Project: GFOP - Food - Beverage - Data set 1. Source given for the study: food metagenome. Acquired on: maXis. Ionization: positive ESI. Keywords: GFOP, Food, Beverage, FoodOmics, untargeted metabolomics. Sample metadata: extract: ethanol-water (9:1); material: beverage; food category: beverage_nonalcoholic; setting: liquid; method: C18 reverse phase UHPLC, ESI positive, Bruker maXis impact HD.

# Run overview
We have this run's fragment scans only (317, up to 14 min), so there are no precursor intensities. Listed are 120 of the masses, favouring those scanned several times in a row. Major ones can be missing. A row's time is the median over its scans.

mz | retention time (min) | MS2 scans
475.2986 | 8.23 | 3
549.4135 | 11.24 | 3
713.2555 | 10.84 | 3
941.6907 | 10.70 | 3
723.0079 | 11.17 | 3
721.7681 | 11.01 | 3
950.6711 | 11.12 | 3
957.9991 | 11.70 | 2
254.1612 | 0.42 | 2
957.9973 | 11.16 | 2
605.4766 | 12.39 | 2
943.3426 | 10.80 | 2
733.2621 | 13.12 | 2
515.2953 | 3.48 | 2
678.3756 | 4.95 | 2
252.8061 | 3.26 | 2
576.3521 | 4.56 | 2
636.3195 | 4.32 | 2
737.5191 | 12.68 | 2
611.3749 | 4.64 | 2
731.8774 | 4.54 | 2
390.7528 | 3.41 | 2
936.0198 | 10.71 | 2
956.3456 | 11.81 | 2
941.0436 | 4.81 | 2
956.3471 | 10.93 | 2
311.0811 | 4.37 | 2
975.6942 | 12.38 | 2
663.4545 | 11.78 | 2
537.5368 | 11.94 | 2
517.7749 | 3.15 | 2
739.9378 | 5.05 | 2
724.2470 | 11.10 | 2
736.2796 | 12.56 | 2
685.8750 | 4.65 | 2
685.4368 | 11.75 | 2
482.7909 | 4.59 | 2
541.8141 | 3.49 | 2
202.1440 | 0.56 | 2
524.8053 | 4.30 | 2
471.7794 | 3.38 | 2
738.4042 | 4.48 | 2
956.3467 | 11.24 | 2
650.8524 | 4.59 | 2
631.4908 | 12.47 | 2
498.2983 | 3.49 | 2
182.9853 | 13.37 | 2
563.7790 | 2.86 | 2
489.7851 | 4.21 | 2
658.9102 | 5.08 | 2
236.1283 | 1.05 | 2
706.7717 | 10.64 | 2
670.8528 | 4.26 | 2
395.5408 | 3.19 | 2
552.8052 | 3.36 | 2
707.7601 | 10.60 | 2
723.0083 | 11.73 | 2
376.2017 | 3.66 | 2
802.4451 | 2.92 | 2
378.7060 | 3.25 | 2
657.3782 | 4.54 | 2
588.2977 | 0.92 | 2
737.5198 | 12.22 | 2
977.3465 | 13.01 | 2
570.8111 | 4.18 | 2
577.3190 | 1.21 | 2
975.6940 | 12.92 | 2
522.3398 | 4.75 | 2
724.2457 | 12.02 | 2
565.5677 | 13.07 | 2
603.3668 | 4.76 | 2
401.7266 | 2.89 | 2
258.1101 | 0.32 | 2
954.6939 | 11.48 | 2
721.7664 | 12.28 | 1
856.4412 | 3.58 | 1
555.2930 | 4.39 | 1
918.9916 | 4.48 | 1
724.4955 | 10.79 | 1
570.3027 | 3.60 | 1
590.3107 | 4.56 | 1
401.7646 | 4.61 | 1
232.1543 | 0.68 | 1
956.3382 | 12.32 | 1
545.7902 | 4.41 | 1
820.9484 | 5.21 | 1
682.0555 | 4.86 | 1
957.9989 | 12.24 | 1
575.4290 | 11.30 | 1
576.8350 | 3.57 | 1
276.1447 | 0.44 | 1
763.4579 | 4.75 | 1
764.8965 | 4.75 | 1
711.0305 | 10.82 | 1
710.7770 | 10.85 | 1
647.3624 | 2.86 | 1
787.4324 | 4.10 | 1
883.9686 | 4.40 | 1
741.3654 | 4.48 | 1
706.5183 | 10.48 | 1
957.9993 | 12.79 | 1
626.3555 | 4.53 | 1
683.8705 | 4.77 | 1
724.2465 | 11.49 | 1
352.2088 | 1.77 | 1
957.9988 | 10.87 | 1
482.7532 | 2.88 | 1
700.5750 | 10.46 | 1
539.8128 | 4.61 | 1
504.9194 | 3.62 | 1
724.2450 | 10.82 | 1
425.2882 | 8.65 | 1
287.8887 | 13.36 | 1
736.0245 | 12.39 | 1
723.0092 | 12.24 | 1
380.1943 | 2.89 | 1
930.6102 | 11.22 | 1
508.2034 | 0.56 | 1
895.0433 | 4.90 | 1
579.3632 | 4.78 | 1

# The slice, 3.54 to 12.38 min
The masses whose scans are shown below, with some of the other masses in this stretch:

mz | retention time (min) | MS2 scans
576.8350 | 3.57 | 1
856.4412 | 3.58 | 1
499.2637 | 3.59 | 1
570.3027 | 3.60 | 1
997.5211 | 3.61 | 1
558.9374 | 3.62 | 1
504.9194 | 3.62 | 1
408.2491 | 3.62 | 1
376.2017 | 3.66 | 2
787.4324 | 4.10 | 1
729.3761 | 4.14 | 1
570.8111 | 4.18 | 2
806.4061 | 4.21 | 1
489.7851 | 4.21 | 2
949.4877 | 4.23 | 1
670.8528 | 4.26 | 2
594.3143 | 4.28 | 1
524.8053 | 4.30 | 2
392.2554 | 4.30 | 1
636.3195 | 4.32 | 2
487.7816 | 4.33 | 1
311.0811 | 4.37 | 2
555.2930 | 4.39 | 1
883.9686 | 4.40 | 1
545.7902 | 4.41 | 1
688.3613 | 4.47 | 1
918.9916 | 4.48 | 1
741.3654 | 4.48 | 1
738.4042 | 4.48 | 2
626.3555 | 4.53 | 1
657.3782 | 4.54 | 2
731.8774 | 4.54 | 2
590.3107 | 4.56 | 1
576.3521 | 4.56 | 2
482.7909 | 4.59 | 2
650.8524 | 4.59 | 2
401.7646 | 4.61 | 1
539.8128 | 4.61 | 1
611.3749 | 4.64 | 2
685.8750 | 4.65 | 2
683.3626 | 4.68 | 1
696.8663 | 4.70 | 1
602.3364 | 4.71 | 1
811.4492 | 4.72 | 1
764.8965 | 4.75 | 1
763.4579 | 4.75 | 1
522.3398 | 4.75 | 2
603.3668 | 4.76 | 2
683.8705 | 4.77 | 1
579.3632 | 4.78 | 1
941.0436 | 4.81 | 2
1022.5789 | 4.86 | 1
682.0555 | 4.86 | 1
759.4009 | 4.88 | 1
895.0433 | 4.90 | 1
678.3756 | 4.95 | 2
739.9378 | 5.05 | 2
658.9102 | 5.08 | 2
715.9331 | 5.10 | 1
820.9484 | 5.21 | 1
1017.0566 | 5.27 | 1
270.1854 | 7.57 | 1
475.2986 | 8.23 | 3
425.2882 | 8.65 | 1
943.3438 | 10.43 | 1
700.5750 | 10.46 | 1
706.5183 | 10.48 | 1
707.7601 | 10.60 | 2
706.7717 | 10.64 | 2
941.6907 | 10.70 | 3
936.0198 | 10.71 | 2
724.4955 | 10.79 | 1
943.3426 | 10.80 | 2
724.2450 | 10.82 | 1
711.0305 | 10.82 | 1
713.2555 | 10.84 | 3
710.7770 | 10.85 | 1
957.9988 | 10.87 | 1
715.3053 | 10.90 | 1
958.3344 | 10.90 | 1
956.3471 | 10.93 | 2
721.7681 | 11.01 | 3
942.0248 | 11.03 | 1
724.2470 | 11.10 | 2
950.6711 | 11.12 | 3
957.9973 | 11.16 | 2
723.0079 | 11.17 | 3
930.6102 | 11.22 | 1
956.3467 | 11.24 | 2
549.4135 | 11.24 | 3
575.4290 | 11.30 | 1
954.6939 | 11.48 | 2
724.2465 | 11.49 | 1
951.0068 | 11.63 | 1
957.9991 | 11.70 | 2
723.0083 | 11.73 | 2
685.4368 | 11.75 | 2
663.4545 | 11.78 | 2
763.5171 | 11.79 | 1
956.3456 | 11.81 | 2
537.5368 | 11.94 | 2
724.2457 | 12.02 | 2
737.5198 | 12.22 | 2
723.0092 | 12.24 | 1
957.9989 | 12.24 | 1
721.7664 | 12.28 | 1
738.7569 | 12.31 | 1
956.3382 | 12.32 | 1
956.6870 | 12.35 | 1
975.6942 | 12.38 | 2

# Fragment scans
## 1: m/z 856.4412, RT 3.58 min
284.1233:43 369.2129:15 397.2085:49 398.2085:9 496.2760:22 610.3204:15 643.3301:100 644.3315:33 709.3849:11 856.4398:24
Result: C37H62N9O14+; most likely C37H61N9O14 as [M+H]+. No structure assigned. Confidence 0.85. Likely class: Carboxylic acids and derivatives.
Possible structures for C37H61N9O14 [M+H]+ (probability):
- CCC(C)C(NC(=O)C(CCC(=O)O)NC(=O)CNC(=O)C1CCCN1C(=O)C(NC(=O)C(N)CC(N)=O)C(C)C)C(=O)NC(C(=O)NC(CCC(=O)O)C(=O)O)C(C)C (in silico) (7%)
- CC(C)CC(NC(=O)C(CCC(=O)O)NC(=O)CNC(=O)C1CCCN1C(=O)C(NC(=O)C(N)CC(N)=O)C(C)C)C(=O)NC(C(=O)NC(CCC(=O)O)C(=O)O)C(C)C (in silico) (4%)
- not listed (89%)

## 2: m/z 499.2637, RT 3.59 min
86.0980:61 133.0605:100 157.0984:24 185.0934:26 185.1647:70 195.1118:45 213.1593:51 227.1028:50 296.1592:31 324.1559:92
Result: No confident match or formula.

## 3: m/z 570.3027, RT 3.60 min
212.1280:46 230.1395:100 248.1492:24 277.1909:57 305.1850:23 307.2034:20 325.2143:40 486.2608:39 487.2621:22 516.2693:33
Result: Precursor loses 3 H2O to 516.2693.

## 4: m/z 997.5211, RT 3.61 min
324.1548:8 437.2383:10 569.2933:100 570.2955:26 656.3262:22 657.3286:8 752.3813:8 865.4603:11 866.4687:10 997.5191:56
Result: Best ion formula, uncertain: C42H74N10NaO16+. This ion alone may not settle the call. Confidence 0.64.

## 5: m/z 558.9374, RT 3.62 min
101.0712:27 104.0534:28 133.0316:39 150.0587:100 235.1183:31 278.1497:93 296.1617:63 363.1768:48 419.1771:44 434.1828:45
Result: Low-mass fragments fit 101.0712 C4H9N2O+.

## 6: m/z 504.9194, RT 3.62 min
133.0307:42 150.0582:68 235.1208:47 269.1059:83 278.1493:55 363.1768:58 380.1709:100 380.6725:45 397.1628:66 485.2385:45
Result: Unassigned.

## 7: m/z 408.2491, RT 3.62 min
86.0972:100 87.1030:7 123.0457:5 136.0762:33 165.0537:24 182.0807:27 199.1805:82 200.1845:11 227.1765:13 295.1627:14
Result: Fragment formulas: 227.1765 C12H23N2O2+, 199.1805 C11H23N2O+, 182.0807 C9H12NO3+, 165.0537 C9H9O3+, 136.0762 C8H10NO+, 86.0972 C5H12N+. [M+H]+ of C21H33N3O5; a weak lead is Ile-Ile-Tyr, CCC(C)C(N)C(=O)NC(C(=O)NC(Cc1ccc(O)cc1)C(=O)O)C(C)CC or something close to it. Confidence 0.53. Likely class: Polypeptides.
Possible structures for C21H33N3O5 [M+H]+ (probability):
- Ile-Ile-Tyr, CCC(C)C(N)C(=O)NC(C(=O)NC(Cc1ccc(O)cc1)C(=O)O)C(C)CC (14%)
- Ile-Leu-Tyr, CCC(C)C(N)C(=O)NC(CC(C)C)C(=O)NC(Cc1ccc(O)cc1)C(=O)O (8%)
- Leu-Leu-Tyr, CC(C)CC(N)C(=O)NC(CC(C)C)C(=O)NC(Cc1ccc(O)cc1)C(=O)O (6%)
- Leu-Ile-Tyr, CCC(C)C(NC(=O)C(N)CC(C)C)C(=O)NC(Cc1ccc(O)cc1)C(=O)O (6%)
- not listed (66%)

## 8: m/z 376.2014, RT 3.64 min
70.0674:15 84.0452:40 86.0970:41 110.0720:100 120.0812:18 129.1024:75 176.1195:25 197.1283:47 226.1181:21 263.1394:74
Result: Low-mass fragments fit 120.0812 C8H10N+, 86.0970 C5H12N+, 84.0452 C4H6NO+. Commonly read as 120.0812 (phenylalanine immonium), 86.0970 (leucine or isoleucine immonium), 84.0452 (glutamate or glutamine fragment), though other structures fit.

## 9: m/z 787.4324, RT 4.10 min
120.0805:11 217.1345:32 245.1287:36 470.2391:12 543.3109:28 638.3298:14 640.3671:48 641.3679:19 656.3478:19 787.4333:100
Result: Assigned ions: 245.1287 C14H17N2O2+, 217.1345 C13H17N2O+. [M+H]+ of C38H58N8O10; a weak lead is CC(C)CC(NC(=O)C(NC(=O)C(CO)NC(=O)C(CCC(N)=O)NC(=O)C1CCCN1C(=O)C1CCCN1C(=O)C(N)Cc1ccccc1)C(C)C)C(=O)O or something close to it. Confidence 0.55. Likely class: Polypeptides.

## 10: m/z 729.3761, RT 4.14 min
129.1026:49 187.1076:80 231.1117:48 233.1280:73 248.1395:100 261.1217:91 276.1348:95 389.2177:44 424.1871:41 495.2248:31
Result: Low-mass fragments fit 129.1026 C6H13N2O+.

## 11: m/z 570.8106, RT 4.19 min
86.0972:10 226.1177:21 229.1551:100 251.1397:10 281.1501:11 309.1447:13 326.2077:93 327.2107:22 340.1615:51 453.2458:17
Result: Low-mass fragments fit 86.0972 C5H12N+.

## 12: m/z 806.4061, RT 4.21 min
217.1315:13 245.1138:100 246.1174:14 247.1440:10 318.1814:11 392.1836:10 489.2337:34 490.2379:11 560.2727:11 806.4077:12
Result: [M+H]+ of C41H55N7O10; a weak lead is CC(NC(=O)C(NC(=O)C(N)Cc1ccccc1)C(C)C)C(=O)N1CCCC1C(=O)NC(Cc1ccccc1)C(=O)N1CCCC1C(=O)NC(CCC(=O)O)C(=O)O or something close to it. Confidence 0.53. Likely class: Carboxylic acids and derivatives. This scan alone may not settle the call.

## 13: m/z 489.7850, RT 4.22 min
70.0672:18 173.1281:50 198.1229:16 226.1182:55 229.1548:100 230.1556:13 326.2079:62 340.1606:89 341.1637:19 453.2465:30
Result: No annotation.

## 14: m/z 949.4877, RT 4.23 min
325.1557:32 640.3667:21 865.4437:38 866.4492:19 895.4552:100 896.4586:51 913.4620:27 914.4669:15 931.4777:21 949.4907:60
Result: Precursor loses H2O to 931.4777, 2 H2O to 913.4620, 3 H2O to 895.4552.

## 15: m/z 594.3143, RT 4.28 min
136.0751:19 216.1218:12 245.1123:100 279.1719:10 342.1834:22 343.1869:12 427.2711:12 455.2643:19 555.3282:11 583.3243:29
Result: No annotation.

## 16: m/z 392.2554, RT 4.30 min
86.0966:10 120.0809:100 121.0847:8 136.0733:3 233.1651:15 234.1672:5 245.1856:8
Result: Assigned ions: 233.1651 C14H21N2O+, 120.0809 C8H10N+. [M+H]+ of C21H33N3O4; a weak lead is Phe-Leu-Ile, CCC(C)C(NC(=O)C(CC(C)C)NC(=O)C(N)Cc1ccccc1)C(=O)O or something close to it. Confidence 0.53. Likely class: Polypeptides.

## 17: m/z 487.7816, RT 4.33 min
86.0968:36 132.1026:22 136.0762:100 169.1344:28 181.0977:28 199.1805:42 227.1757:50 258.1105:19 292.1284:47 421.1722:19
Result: Low-mass fragments fit 169.1344 C9H17N2O+, 136.0762 C8H10NO+, 132.1026 C6H14NO2+, 86.0968 C5H12N+. Commonly read as 136.0762 (tyrosine immonium), 86.0968 (leucine or isoleucine immonium), though other structures fit.

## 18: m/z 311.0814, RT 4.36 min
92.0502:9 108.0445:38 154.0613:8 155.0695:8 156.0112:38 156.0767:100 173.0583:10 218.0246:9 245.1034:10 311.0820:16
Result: Fragments: 156.0767 C6H10N3O2+, 108.0445 C6H6NO+. [M+H]+ of C12H14N4O4S, probably Sulfadimethoxine, COc1cc(NS(=O)(=O)c2ccc(N)cc2)nc(OC)n1. Confidence 0.79.
Possible structures for C12H14N4O4S [M+H]+ (probability):
- Sulfadimethoxine, COc1cc(NS(=O)(=O)c2ccc(N)cc2)nc(OC)n1 (79%)
- sulphamoprine, COc1cc(OC)nc(NS(=O)(=O)c2ccc(N)cc2)n1 (9%)
- Sulfadoxine, COc1ncnc(NS(=O)(=O)c2ccc(N)cc2)c1OC (5%)
- not listed (7%)

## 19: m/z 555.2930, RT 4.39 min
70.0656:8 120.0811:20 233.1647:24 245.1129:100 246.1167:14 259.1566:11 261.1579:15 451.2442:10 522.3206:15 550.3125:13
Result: Low-mass fragments fit 120.0811 C8H10N+, 70.0656 C4H8N+. Commonly read as 120.0811 (phenylalanine immonium), though other structures fit.

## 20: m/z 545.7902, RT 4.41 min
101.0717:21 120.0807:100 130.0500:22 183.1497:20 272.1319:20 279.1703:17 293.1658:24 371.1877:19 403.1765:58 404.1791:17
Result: Low-mass fragments fit 130.0500 C5H8NO3+, 120.0807 C8H10N+, 101.0717 C4H9N2O+. Commonly read as 120.0807 (phenylalanine immonium), though other structures fit.

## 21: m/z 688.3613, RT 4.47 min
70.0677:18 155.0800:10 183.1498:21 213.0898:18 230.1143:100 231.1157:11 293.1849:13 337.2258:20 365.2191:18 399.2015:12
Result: Not annotated.

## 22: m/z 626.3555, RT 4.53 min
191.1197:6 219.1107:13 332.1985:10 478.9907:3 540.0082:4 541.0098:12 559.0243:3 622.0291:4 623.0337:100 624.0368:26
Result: C33H48N5O7+; most likely C33H47N5O7 as [M+H]+. No structure assigned. Some main peaks are unassigned, so the spectrum may be mixed.

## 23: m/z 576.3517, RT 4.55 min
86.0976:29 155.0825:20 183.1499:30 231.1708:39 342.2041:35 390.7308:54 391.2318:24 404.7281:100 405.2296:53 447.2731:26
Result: Best ion formula, uncertain: C28H46N7O6+. This spectrum alone may not be enough to confirm it. Confidence 0.61.

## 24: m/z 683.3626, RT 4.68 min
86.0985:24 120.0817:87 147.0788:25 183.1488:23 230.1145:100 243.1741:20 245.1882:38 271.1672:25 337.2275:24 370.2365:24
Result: Low-mass fragments fit 120.0817 C8H10N+. Commonly read as 120.0817 (phenylalanine immonium), though other structures fit.

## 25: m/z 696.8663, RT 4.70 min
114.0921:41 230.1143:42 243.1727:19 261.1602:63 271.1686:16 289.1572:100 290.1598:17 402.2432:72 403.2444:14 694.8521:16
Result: Low-mass fragments fit 114.0921 C6H12NO+.

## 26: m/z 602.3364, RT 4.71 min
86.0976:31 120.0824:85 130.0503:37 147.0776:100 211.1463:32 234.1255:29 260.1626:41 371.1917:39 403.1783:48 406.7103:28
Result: Low-mass fragments fit 130.0503 C5H8NO3+.

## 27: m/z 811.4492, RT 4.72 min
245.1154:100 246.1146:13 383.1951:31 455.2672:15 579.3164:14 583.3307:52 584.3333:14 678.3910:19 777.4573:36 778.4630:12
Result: The ion is C42H67O15+. This scan alone may not settle the call.

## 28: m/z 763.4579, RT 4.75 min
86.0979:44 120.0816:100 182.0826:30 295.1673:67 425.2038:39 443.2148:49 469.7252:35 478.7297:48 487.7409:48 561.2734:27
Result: Low-mass fragments fit 120.0816 C8H10N+. Commonly read as 120.0816 (phenylalanine immonium), though other structures fit.

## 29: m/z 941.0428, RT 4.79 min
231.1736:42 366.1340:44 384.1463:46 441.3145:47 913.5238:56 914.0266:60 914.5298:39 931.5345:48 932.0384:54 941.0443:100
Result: No confident match or formula.

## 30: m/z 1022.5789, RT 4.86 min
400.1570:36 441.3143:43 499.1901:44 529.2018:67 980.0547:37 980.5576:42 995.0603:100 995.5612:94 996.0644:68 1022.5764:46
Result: Unknown.

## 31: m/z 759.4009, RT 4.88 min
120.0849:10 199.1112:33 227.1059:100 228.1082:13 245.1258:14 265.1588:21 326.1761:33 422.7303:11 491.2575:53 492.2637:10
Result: Formula candidates: C35H59N4O14+, score 0.22.

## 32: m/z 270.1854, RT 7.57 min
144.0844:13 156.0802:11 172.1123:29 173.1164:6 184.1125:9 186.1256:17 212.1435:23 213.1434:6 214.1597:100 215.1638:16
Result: Peaks explained: 214.1597 C15H20N+, 212.1435 C15H18N+, 184.1125 C13H14N+, 172.1123 C12H14N+, 156.0802 C11H10N+. C18H24NO+; most likely C18H23NO as [M+H]+. No structure assigned. Confidence 0.90.

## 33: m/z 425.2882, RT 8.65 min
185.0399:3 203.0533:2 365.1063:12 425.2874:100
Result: Best ion formula, uncertain: C22H42NaO6+. This ion alone may not settle the call.

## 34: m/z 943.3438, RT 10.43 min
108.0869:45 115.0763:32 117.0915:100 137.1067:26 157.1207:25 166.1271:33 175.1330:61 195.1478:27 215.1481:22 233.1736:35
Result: Low-mass fragments fit 137.1067 C8H13N2+, 117.0915 C6H13O2+, 115.0763 C6H11O2+.

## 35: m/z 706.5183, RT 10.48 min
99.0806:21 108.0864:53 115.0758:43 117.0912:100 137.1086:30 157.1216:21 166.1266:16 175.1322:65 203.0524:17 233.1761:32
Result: Low-mass fragments fit 117.0912 C6H13O2+, 115.0758 C6H11O2+.

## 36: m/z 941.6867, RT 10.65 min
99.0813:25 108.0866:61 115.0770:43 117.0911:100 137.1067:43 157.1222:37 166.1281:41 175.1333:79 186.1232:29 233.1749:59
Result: Low-mass fragments fit 137.1067 C8H13N2+, 99.0813 C6H11O+.

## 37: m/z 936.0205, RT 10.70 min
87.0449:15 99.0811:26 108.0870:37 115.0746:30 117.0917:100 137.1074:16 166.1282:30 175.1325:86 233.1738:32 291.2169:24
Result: Low-mass fragments fit 137.1074 C8H13N2+, 117.0917 C6H13O2+, 99.0811 C6H11O+, 87.0449 C4H7O2+.

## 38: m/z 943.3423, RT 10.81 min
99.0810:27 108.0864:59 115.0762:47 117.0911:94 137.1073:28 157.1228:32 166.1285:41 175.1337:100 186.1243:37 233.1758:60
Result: Low-mass fragments fit 157.1228 C9H17O2+, 137.1073 C8H13N2+, 115.0762 C6H11O2+, 99.0810 C6H11O+.

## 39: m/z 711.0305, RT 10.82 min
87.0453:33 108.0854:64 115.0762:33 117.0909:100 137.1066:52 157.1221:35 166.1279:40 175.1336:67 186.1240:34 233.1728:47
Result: Low-mass fragments fit 137.1066 C8H13N2+, 115.0762 C6H11O2+.

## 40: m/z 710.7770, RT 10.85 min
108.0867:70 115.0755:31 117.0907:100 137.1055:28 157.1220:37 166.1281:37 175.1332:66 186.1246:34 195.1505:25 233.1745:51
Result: No confident match or formula.

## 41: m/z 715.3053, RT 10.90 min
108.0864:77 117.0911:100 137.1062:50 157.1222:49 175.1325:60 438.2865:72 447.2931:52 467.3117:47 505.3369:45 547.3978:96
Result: Unassigned.

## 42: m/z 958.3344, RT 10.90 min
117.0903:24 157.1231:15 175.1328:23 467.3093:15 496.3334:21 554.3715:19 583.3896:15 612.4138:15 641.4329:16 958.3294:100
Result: Low-mass fragments fit 157.1231 C9H17O2+.

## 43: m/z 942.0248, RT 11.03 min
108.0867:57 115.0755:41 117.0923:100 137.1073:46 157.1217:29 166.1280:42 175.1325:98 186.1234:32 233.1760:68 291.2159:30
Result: Low-mass fragments fit 137.1073 C8H13N2+.

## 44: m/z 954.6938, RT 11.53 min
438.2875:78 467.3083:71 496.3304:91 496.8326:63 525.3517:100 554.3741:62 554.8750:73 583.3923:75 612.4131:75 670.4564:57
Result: Unassigned.

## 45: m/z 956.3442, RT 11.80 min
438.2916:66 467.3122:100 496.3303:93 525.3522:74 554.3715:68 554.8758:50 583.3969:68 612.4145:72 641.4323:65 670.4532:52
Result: Unknown.

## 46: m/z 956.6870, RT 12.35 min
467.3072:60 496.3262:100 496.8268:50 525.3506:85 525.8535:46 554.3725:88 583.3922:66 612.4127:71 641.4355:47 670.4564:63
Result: Unknown.

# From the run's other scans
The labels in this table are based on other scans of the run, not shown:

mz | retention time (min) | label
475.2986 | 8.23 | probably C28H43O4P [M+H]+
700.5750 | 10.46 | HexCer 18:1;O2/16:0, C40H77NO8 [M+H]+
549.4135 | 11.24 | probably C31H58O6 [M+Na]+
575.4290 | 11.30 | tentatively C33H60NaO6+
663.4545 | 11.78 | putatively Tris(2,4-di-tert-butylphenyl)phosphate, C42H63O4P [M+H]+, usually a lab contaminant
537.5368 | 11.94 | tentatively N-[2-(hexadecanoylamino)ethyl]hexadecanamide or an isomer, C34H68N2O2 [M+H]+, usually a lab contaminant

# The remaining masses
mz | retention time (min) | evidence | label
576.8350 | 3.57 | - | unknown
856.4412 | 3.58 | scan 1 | probably C37H61N9O14 [M+H]+
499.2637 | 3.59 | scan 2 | unknown
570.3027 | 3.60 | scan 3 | unknown
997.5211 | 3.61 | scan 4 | tentatively C42H74N10NaO16+
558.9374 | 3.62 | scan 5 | unknown
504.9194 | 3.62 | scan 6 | unknown
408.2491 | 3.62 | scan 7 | tentatively Ile-Ile-Tyr or an isomer, C21H33N3O5 [M+H]+
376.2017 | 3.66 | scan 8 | unknown
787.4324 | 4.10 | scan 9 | tentatively CC(C)CC(NC(=O)C(NC(=O)C(CO)NC(=O)C(CCC(N)=O)NC(=O)C1CCCN1C(=O)C1CCCN1C(=O)C(N)Cc1ccccc1)C(C)C)C(=O)O or an isomer, C38H58N8O10 [M+H]+
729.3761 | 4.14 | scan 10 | unknown
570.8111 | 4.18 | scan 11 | unknown
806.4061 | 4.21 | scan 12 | tentatively CC(NC(=O)C(NC(=O)C(N)Cc1ccccc1)C(C)C)C(=O)N1CCCC1C(=O)NC(Cc1ccccc1)C(=O)N1CCCC1C(=O)NC(CCC(=O)O)C(=O)O or an isomer, C41H55N7O10 [M+H]+
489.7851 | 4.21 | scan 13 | unknown
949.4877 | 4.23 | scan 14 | unknown
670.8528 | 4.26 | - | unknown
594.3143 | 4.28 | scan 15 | unknown
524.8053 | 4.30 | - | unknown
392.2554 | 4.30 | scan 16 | tentatively Phe-Leu-Ile or an isomer, C21H33N3O4 [M+H]+
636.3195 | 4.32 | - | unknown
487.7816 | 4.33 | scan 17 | unknown
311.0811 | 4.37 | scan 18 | likely Sulfadimethoxine, C12H14N4O4S [M+H]+, often an added standard
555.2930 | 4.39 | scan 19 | unknown
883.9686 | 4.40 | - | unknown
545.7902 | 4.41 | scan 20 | unknown
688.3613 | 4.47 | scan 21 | unknown
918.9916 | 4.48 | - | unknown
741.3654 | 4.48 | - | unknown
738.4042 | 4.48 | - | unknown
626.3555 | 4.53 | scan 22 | probably C33H47N5O7 [M+H]+ (the spectrum may be mixed)
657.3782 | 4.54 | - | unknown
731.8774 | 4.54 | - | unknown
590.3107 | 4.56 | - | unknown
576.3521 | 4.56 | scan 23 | tentatively C28H46N7O6+
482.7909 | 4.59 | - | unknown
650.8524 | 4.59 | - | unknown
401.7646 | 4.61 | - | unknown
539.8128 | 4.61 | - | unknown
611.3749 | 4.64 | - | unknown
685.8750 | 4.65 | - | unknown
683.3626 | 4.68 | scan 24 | unknown
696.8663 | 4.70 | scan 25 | unknown
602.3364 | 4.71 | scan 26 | unknown
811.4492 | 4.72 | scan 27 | probably C42H67O15+
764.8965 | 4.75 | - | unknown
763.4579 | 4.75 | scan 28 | unknown
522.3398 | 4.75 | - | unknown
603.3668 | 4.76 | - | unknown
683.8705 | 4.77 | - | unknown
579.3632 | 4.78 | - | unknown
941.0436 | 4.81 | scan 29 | unknown
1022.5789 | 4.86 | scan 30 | unknown
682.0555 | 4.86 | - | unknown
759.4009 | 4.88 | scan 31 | unknown
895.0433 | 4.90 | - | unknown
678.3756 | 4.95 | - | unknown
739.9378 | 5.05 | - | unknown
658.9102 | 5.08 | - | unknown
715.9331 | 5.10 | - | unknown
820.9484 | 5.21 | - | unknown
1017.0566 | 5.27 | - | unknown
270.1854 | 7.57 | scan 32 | probably C18H23NO [M+H]+
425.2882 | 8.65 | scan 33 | tentatively C22H42NaO6+
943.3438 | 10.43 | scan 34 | unknown
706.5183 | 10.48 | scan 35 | unknown
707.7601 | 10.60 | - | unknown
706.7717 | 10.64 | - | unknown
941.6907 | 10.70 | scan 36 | unknown
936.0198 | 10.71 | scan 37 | unknown
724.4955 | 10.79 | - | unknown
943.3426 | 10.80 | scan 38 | unknown
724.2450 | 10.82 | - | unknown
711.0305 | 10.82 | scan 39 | unknown
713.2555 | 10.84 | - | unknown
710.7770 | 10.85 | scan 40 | unknown
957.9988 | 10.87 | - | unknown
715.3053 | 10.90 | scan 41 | unknown
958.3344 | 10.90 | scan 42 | unknown
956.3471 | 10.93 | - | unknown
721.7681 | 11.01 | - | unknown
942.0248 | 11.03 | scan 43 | unknown
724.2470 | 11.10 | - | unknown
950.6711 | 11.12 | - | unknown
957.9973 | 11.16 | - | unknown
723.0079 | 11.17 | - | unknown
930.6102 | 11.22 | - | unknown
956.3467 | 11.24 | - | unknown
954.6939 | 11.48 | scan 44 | unknown
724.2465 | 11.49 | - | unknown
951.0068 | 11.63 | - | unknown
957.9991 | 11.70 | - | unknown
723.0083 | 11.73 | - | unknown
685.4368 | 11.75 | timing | probably [M+Na]+ of the molecule that gives 663.4545 (putatively Tris(2,4-di-tert-butylphenyl)phosphate), usually a lab contaminant
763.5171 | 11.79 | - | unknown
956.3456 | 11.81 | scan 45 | unknown
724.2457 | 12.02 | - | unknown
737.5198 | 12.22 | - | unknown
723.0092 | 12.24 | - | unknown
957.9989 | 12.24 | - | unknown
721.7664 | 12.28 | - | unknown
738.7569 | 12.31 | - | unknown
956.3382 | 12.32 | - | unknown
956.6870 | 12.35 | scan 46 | unknown
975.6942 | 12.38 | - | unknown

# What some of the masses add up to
- At 11.78 min, 2 masses probably come from one molecule, putatively Tris(2,4-di-tert-butylphenyl)phosphate (C42H63O4P), usually a lab contaminant: 663.4545 [M+H]+ and 685.4368 [M+Na]+.